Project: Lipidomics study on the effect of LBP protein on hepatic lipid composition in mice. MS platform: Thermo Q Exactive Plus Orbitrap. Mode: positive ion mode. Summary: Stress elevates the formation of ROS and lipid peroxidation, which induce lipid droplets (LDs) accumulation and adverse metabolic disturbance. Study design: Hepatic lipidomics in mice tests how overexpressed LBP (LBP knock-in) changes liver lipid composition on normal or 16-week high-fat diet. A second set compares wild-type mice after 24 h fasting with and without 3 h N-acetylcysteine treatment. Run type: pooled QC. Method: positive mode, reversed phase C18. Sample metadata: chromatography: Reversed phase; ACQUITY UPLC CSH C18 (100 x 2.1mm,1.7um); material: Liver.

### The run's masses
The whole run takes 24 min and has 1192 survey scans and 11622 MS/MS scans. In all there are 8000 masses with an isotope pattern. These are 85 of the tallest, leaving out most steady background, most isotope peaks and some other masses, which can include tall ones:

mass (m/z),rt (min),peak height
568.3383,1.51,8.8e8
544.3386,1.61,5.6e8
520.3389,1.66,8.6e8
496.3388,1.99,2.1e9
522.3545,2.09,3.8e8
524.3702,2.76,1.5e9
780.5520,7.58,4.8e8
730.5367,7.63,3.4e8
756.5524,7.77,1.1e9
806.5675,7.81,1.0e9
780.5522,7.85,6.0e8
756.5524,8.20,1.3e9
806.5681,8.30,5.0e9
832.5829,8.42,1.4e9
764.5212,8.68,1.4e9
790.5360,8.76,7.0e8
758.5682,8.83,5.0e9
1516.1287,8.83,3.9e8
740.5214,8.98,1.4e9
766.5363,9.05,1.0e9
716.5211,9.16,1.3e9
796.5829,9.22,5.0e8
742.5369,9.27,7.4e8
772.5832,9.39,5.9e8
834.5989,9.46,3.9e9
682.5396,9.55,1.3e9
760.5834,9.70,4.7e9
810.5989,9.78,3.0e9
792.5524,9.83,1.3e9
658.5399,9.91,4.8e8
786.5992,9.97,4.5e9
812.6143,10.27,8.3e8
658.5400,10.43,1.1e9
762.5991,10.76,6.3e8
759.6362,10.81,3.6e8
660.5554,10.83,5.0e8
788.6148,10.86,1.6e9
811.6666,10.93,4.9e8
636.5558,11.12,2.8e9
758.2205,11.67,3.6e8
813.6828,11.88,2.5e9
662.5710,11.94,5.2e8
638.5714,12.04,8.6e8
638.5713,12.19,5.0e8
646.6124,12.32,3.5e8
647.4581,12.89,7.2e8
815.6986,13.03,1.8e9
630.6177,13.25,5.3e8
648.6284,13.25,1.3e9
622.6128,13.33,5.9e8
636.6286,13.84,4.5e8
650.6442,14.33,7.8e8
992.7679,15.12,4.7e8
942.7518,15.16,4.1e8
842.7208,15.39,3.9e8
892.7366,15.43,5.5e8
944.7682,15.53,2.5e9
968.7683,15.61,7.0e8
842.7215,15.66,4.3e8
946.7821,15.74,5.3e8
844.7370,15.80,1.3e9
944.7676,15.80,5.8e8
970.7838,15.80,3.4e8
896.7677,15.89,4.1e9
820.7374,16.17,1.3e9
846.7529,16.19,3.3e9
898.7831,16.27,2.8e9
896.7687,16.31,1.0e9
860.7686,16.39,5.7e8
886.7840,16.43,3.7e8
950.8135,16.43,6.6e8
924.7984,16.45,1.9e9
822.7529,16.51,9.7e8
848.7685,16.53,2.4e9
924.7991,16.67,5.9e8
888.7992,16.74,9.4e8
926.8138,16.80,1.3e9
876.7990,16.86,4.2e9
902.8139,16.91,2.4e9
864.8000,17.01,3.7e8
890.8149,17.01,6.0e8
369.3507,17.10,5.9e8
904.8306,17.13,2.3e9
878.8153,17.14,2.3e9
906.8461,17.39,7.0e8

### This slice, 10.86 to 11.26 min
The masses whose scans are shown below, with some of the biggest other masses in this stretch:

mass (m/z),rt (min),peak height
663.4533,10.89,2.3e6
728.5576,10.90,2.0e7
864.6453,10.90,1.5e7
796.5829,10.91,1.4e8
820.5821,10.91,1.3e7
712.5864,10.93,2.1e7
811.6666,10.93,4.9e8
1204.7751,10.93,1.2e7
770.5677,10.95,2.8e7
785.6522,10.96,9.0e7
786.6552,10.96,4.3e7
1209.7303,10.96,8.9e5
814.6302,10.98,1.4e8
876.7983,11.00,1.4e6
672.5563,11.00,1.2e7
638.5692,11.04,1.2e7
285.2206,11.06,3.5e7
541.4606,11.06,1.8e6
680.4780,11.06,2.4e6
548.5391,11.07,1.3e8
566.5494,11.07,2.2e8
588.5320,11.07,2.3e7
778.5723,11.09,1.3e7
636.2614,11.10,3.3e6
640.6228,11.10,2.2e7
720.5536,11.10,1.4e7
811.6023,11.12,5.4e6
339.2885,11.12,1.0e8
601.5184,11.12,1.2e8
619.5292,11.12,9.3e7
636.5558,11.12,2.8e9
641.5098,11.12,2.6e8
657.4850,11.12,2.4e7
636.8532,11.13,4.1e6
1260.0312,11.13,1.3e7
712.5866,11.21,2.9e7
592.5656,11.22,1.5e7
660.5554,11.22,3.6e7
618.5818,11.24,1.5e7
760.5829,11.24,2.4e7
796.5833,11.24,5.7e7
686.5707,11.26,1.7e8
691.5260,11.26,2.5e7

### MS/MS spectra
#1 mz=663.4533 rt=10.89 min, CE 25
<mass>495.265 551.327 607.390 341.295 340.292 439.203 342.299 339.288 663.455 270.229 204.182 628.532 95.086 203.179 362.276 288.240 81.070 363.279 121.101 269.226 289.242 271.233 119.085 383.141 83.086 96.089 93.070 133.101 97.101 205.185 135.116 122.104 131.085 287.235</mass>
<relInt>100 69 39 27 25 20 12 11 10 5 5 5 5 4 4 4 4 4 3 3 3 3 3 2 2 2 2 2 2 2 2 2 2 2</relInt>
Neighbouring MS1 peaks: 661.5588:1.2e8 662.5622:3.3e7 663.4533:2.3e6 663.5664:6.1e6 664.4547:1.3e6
Tentatively Tris(2,4-di-tert-butylphenyl)phosphate, CC(C)(C)c1ccc(OP(=O)(Oc2ccc(C(C)(C)C)cc2C(C)(C)C)Oc2ccc(C(C)(C)C)cc2C(C)(C)C)c(C(C)(C)C)c1 (C42H63O4P, [M+H]+). Confidence 0.51. The spectrum may be mixed.
Peak assignments:
m/z 81.070 C6H9+
m/z 95.086 C7H11+
m/z 203.179 C15H23+
m/z 439.203 C26H32O4P+
m/z 495.265 C30H40O4P+
m/z 551.327 C34H48O4P+
m/z 607.390 C38H56O4P+
m/z 663.455 precursor
Structure candidates for C42H63O4P [M+H]+, most likely first:
Tris(2,4-di-tert-butylphenyl)phosphate, CC(C)(C)c1ccc(OP(=O)(Oc2ccc(C(C)(C)C)cc2C(C)(C)C)Oc2ccc(C(C)(C)C)cc2C(C)(C)C)c(C(C)(C)C)c1, p=0.51
tris(3,5-ditert-butylphenyl) phosphate, CC(C)(C)c1cc(OP(=O)(Oc2cc(C(C)(C)C)cc(C(C)(C)C)c2)Oc2cc(C(C)(C)C)cc(C(C)(C)C)c2)cc(C(C)(C)C)c1, p=0.04
not listed, p=0.45

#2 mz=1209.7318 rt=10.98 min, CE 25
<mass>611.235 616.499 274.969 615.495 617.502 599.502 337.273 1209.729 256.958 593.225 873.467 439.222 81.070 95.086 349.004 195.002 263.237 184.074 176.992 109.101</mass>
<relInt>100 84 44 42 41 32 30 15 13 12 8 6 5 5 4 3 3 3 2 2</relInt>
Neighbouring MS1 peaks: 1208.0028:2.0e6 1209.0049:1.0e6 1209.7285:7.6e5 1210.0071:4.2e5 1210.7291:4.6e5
Tentative composition C63H112NaO16P2+. This ion alone may not settle the call. Much of the strong signal is not assigned to this ion.

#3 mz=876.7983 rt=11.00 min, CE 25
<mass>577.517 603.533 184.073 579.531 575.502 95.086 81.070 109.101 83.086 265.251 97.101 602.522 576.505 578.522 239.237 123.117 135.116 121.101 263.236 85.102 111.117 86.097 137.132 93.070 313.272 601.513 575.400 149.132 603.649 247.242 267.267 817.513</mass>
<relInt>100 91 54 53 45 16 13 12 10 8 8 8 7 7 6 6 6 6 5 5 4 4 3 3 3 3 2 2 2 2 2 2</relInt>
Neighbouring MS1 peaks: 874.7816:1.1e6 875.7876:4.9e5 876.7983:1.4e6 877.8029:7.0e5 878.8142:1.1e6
Level 3: TG 52:2 | C55H102O6 | [M+NH4]+. Only the total of carbons and double bonds is known.
Peak assignments:
m/z 81.070 C6H9+
m/z 83.086 C6H11+
m/z 85.102 C6H13+
m/z 95.086 C7H11+
m/z 97.101 C7H13+
m/z 109.101 C8H13+
m/z 121.101 C9H13+
m/z 123.117 C9H15+
m/z 135.116 C10H15+
m/z 239.237 C16H31O+
m/z 263.236 C18H31O+
m/z 575.502 C37H67O4+

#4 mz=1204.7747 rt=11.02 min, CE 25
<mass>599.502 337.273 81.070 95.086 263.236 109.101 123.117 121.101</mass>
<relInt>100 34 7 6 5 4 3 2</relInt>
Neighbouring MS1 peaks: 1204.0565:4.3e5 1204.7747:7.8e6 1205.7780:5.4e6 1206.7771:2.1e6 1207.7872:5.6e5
Tentative composition C63H116NO16P2+. This ion alone may not settle the call. Much of the strong signal is not assigned to this ion.

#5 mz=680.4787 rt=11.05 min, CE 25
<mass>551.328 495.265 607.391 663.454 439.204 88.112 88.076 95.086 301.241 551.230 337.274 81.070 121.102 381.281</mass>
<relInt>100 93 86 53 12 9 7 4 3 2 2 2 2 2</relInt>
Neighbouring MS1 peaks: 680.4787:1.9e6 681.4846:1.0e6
[M+NH4]+ of C42H63O4P; probably Tris(2,4-di-tert-butylphenyl)phosphate, CC(C)(C)c1ccc(OP(=O)(Oc2ccc(C(C)(C)C)cc2C(C)(C)C)Oc2ccc(C(C)(C)C)cc2C(C)(C)C)c(C(C)(C)C)c1 or a near isomer. Confidence 0.75. Likely class: Organic phosphoric acids and derivatives.
Peak assignments:
m/z 95.086 C7H11+
m/z 439.204 C26H32O4P+
m/z 495.265 C30H40O4P+
m/z 551.328 C34H48O4P+
m/z 607.391 C38H56O4P+
m/z 663.454 C42H64O4P+
Structure candidates for C42H63O4P [M+NH4]+, most likely first:
Tris(2,4-di-tert-butylphenyl)phosphate, CC(C)(C)c1ccc(OP(=O)(Oc2ccc(C(C)(C)C)cc2C(C)(C)C)Oc2ccc(C(C)(C)C)cc2C(C)(C)C)c(C(C)(C)C)c1, p=0.35
tris(3,5-ditert-butylphenyl) phosphate, CC(C)(C)c1cc(OP(=O)(Oc2cc(C(C)(C)C)cc(C(C)(C)C)c2)Oc2cc(C(C)(C)C)cc(C(C)(C)C)c2)cc(C(C)(C)C)c1, p=0.04
not listed, p=0.61

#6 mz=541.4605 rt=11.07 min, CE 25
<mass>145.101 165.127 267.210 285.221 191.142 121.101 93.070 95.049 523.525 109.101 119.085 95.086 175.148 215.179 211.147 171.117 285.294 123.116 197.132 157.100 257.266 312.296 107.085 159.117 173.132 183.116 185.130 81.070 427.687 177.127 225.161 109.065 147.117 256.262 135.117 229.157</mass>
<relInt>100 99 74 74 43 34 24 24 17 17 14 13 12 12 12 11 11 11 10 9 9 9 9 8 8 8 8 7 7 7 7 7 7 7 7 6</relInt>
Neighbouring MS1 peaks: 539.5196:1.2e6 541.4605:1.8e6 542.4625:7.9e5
Tentative composition C36H61O3+. Confidence 0.54.
Peak assignments:
m/z 81.070 C6H9+
m/z 93.070 C7H9+
m/z 95.049 C6H7O+
m/z 95.086 C7H11+
m/z 107.085 C8H11+
m/z 109.065 C7H9O+
m/z 109.101 C8H13+
m/z 119.085 C9H11+
m/z 121.101 C9H13+
m/z 123.116 C9H15+
m/z 135.117 C10H15+
m/z 145.101 C11H13+
m/z 147.117 C11H15+
m/z 159.117 C12H15+
m/z 165.127 C11H17O+
m/z 171.117 C13H15+
m/z 173.132 C13H17+
m/z 175.148 C13H19+
m/z 177.127 C12H17O+
m/z 197.132 C15H17+
m/z 285.221 C20H29O+

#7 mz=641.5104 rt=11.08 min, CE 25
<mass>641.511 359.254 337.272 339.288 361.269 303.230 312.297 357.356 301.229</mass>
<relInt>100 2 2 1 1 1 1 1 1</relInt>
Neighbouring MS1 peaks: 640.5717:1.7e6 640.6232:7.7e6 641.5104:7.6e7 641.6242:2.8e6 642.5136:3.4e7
Tentative composition C39H70NaO5+. This ion alone may not settle the call.

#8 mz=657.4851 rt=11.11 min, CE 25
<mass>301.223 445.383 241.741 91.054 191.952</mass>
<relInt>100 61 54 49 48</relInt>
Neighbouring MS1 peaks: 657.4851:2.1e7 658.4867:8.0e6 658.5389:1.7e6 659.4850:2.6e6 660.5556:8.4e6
Elutes with scan 7, and together they fit one molecule, C39H70O5, as [M+Na]+ there and [M+K]+ here. So this ion is probably C39H70KO5+.

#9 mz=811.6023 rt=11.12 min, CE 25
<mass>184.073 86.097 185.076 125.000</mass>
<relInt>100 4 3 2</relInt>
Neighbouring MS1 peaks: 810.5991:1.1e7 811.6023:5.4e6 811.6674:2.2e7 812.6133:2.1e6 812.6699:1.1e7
Likely the lipid PC 38:4 (C46H84NO8P, [M+H]+). What was isolated is the M+1 isotope of that ion. Confidence 0.88. The spectrum may be mixed.

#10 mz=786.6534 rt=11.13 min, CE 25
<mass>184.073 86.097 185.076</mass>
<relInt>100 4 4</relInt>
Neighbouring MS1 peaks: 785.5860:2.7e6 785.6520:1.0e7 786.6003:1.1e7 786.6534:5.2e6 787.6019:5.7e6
Likely the lipid SM 40:2;O2 (C45H89N2O6P, [M+H]+). What was isolated is the M+1 isotope of that ion. Confidence 0.85. The spectrum may be mixed.

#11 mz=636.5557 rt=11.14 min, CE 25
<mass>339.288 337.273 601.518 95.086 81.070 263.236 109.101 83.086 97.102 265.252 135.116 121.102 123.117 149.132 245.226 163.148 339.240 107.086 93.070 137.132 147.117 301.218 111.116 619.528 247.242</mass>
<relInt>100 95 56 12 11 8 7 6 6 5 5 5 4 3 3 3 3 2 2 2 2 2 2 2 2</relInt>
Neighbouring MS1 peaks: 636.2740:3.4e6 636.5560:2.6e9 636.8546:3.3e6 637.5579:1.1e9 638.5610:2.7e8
Comes out with scan 7, and together they fit one molecule, C39H70O5, as [M+Na]+ there and [M+NH4]+ here. Fragments are those of a diacylglycerol. Mass fits DG 18:1_18:2, C39H70O5, as [M+NH4]+.
Peak assignments:
m/z 81.070 C6H9+
m/z 83.086 C6H11+
m/z 95.086 C7H11+
m/z 97.102 C7H13+
m/z 109.101 C8H13+
m/z 121.102 C9H13+
m/z 123.117 C9H15+
m/z 135.116 C10H15+
m/z 265.252 C18H33O+
m/z 601.518 C39H69O4+

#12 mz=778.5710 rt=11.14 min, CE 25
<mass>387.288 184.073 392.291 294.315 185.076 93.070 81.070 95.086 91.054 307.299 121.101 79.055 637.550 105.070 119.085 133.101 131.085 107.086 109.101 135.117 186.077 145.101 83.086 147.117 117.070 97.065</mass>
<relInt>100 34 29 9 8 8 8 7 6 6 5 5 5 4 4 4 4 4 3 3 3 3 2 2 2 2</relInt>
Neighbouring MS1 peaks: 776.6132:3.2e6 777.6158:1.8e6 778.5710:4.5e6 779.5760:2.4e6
Ion formula C45H81NO7P+; adduct and structure open.

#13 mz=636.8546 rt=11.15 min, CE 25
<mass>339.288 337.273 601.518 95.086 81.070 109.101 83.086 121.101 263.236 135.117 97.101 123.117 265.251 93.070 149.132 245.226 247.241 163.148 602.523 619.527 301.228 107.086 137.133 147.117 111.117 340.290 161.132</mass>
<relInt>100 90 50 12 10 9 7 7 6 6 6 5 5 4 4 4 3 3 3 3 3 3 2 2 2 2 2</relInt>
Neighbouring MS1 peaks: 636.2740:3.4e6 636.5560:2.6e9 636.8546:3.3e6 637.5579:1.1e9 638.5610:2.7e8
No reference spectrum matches. No confident formula. Low-mass fragments fit 135.117 C10H15+, 123.117 C9H15+, 121.101 C9H13+, 109.101 C8H13+, 97.101 C7H13+, 95.086 C7H11+, 83.086 C6H11+, 81.070 C6H9+. The spectrum may be mixed.

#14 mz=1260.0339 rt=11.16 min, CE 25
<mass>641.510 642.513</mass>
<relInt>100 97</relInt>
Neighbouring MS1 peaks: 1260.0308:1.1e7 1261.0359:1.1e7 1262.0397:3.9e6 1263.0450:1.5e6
Elutes with scan 11, and the two masses fit one molecule, C39H70O5, as [M+NH4]+ there and [2M+Na]+ here. That would make the ion C78H140NaO10+.

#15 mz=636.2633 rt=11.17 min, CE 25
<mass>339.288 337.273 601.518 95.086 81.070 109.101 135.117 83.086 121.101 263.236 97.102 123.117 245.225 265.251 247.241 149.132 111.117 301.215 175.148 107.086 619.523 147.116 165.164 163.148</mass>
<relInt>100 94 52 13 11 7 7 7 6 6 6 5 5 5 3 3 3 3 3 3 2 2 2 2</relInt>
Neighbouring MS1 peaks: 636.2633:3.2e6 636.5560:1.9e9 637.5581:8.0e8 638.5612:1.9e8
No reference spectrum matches. No confident formula. Low-mass fragments fit 135.117 C10H15+, 121.101 C9H13+, 109.101 C8H13+, 97.102 C7H13+, 95.086 C7H11+, 83.086 C6H11+, 81.070 C6H9+. The spectrum may be mixed.

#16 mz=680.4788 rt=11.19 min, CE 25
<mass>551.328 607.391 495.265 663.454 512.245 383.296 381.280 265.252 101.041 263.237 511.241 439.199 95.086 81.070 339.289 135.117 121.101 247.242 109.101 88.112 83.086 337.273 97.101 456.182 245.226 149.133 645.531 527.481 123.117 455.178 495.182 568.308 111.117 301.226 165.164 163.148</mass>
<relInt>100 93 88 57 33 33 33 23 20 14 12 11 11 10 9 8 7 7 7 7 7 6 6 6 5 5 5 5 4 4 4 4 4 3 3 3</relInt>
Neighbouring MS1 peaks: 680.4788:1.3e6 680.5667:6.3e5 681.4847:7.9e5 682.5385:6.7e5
[M+NH4]+ of C42H63O4P; a weak lead is Tris(2,4-di-tert-butylphenyl)phosphate, CC(C)(C)c1ccc(OP(=O)(Oc2ccc(C(C)(C)C)cc2C(C)(C)C)Oc2ccc(C(C)(C)C)cc2C(C)(C)C)c(C(C)(C)C)c1 or something close to it. Confidence 0.66. Likely class: Organic phosphoric acids and derivatives.
Peak assignments:
m/z 81.070 C6H9+
m/z 83.086 C6H11+
m/z 95.086 C7H11+
m/z 97.101 C7H13+
m/z 109.101 C8H13+
m/z 121.101 C9H13+
m/z 123.117 C9H15+
m/z 135.117 C10H15+
m/z 149.133 C11H17+
m/z 245.226 C18H29+
m/z 247.242 C18H31+
m/z 263.237 C18H31O+
m/z 265.252 C18H33O+
m/z 495.265 C30H40O4P+
m/z 551.328 C34H48O4P+
m/z 607.391 C38H56O4P+
m/z 663.454 C42H64O4P+
Structure candidates for C42H63O4P [M+NH4]+, most likely first:
Tris(2,4-di-tert-butylphenyl)phosphate, CC(C)(C)c1ccc(OP(=O)(Oc2ccc(C(C)(C)C)cc2C(C)(C)C)Oc2ccc(C(C)(C)C)cc2C(C)(C)C)c(C(C)(C)C)c1, p=0.47
not listed, p=0.53

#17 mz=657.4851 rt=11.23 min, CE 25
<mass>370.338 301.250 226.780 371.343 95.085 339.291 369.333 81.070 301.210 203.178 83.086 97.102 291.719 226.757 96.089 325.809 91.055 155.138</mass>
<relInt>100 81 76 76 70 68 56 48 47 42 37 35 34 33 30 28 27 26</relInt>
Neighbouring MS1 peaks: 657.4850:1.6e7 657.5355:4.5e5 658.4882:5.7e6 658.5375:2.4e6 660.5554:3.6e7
Elutes with scan 11, and together they fit one molecule, C39H70O5, as [M+NH4]+ there and [M+K]+ here. So this ion is probably C39H70KO5+.

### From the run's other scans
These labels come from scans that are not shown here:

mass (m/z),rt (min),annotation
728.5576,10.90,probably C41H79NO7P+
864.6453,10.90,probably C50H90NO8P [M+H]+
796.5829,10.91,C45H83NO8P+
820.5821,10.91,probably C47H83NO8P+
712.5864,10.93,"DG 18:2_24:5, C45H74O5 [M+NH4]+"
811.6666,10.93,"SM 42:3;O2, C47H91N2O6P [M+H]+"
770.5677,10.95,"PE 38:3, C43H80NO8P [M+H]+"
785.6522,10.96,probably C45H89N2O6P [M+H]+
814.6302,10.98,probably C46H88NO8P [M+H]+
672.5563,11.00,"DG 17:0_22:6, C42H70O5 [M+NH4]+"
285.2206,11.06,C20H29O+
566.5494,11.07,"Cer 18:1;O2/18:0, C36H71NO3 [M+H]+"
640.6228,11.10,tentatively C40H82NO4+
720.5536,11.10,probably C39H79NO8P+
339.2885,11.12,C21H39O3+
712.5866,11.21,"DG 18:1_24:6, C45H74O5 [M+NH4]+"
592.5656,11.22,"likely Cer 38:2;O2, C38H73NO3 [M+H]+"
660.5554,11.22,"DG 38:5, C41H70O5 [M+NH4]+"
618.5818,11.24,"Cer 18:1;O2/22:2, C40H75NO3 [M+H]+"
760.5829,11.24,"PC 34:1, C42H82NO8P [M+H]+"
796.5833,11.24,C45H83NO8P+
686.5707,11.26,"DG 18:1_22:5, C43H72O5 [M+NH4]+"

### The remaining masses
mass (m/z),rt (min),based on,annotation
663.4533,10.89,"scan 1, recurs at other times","tentatively Tris(2,4-di-tert-butylphenyl)phosphate, C42H63O4P [M+H]+ (the spectrum may be mixed), usually a lab contaminant (perhaps background, or a peak's tail)"
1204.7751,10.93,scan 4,tentatively C63H116NO16P2+ (the spectrum may be mixed)
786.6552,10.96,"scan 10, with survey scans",probably an isotope peak of 785.6522
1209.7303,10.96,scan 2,tentatively C63H112NaO16P2+ (the spectrum may be mixed)
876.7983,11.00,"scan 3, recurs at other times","TG 52:2, C55H102O6 [M+NH4]+ (perhaps background, or a peak's tail)"
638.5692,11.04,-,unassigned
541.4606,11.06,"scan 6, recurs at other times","tentatively C36H61O3+ (perhaps background, or a peak's tail)"
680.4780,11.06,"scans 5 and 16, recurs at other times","likely Tris(2,4-di-tert-butylphenyl)phosphate or an isomer, C42H63O4P [M+NH4]+, usually a lab contaminant (perhaps background, or a peak's tail)"
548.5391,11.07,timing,probably [M+H-H2O]+ of the molecule that gives 566.5494 (Cer 18:1;O2/18:0)
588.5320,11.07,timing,probably [M+Na]+ of the molecule that gives 566.5494 (Cer 18:1;O2/18:0)
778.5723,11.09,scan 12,probably C45H81NO7P+
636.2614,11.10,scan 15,unassigned
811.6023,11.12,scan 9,perhaps an isotope peak of C46H85NO8P+
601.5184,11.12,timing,probably [M+H-H2O]+ of the molecule that gives 636.5558 (DG 18:1_18:2)
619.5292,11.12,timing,probably [M+H]+ of the molecule that gives 636.5558 (DG 18:1_18:2)
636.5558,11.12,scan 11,"DG 18:1_18:2, C39H70O5 [M+NH4]+"
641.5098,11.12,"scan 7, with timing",probably [M+Na]+ of the molecule that gives 636.5558 (DG 18:1_18:2)
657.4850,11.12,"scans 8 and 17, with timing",probably [M+K]+ of the molecule that gives 636.5558 (DG 18:1_18:2)
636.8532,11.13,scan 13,unassigned
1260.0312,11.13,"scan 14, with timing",probably [2M+Na]+ of the molecule that gives 636.5558 (DG 18:1_18:2)
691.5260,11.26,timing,probably [M+Na]+ of the molecule that gives 686.5707 (DG 18:1_22:5)

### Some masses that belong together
- At 11.07 min, 3 masses probably come from one molecule, Cer 18:1;O2/18:0 (C36H71NO3): 566.5494 [M+H]+, 588.5320 [M+Na]+ and 548.5391 [M+H-H2O]+.
- At 11.12 min, 6 masses probably come from one molecule, DG 18:1_18:2 (C39H70O5): 636.5558 [M+NH4]+, 619.5292 [M+H]+, 641.5098 [M+Na]+, 657.4850 [M+K]+, 601.5184 [M+H-H2O]+ and 1260.0312 [2M+Na]+.
- At 11.26 min, 2 masses probably come from one molecule, DG 18:1_22:5 (C43H72O5): 686.5707 [M+NH4]+ and 691.5260 [M+Na]+.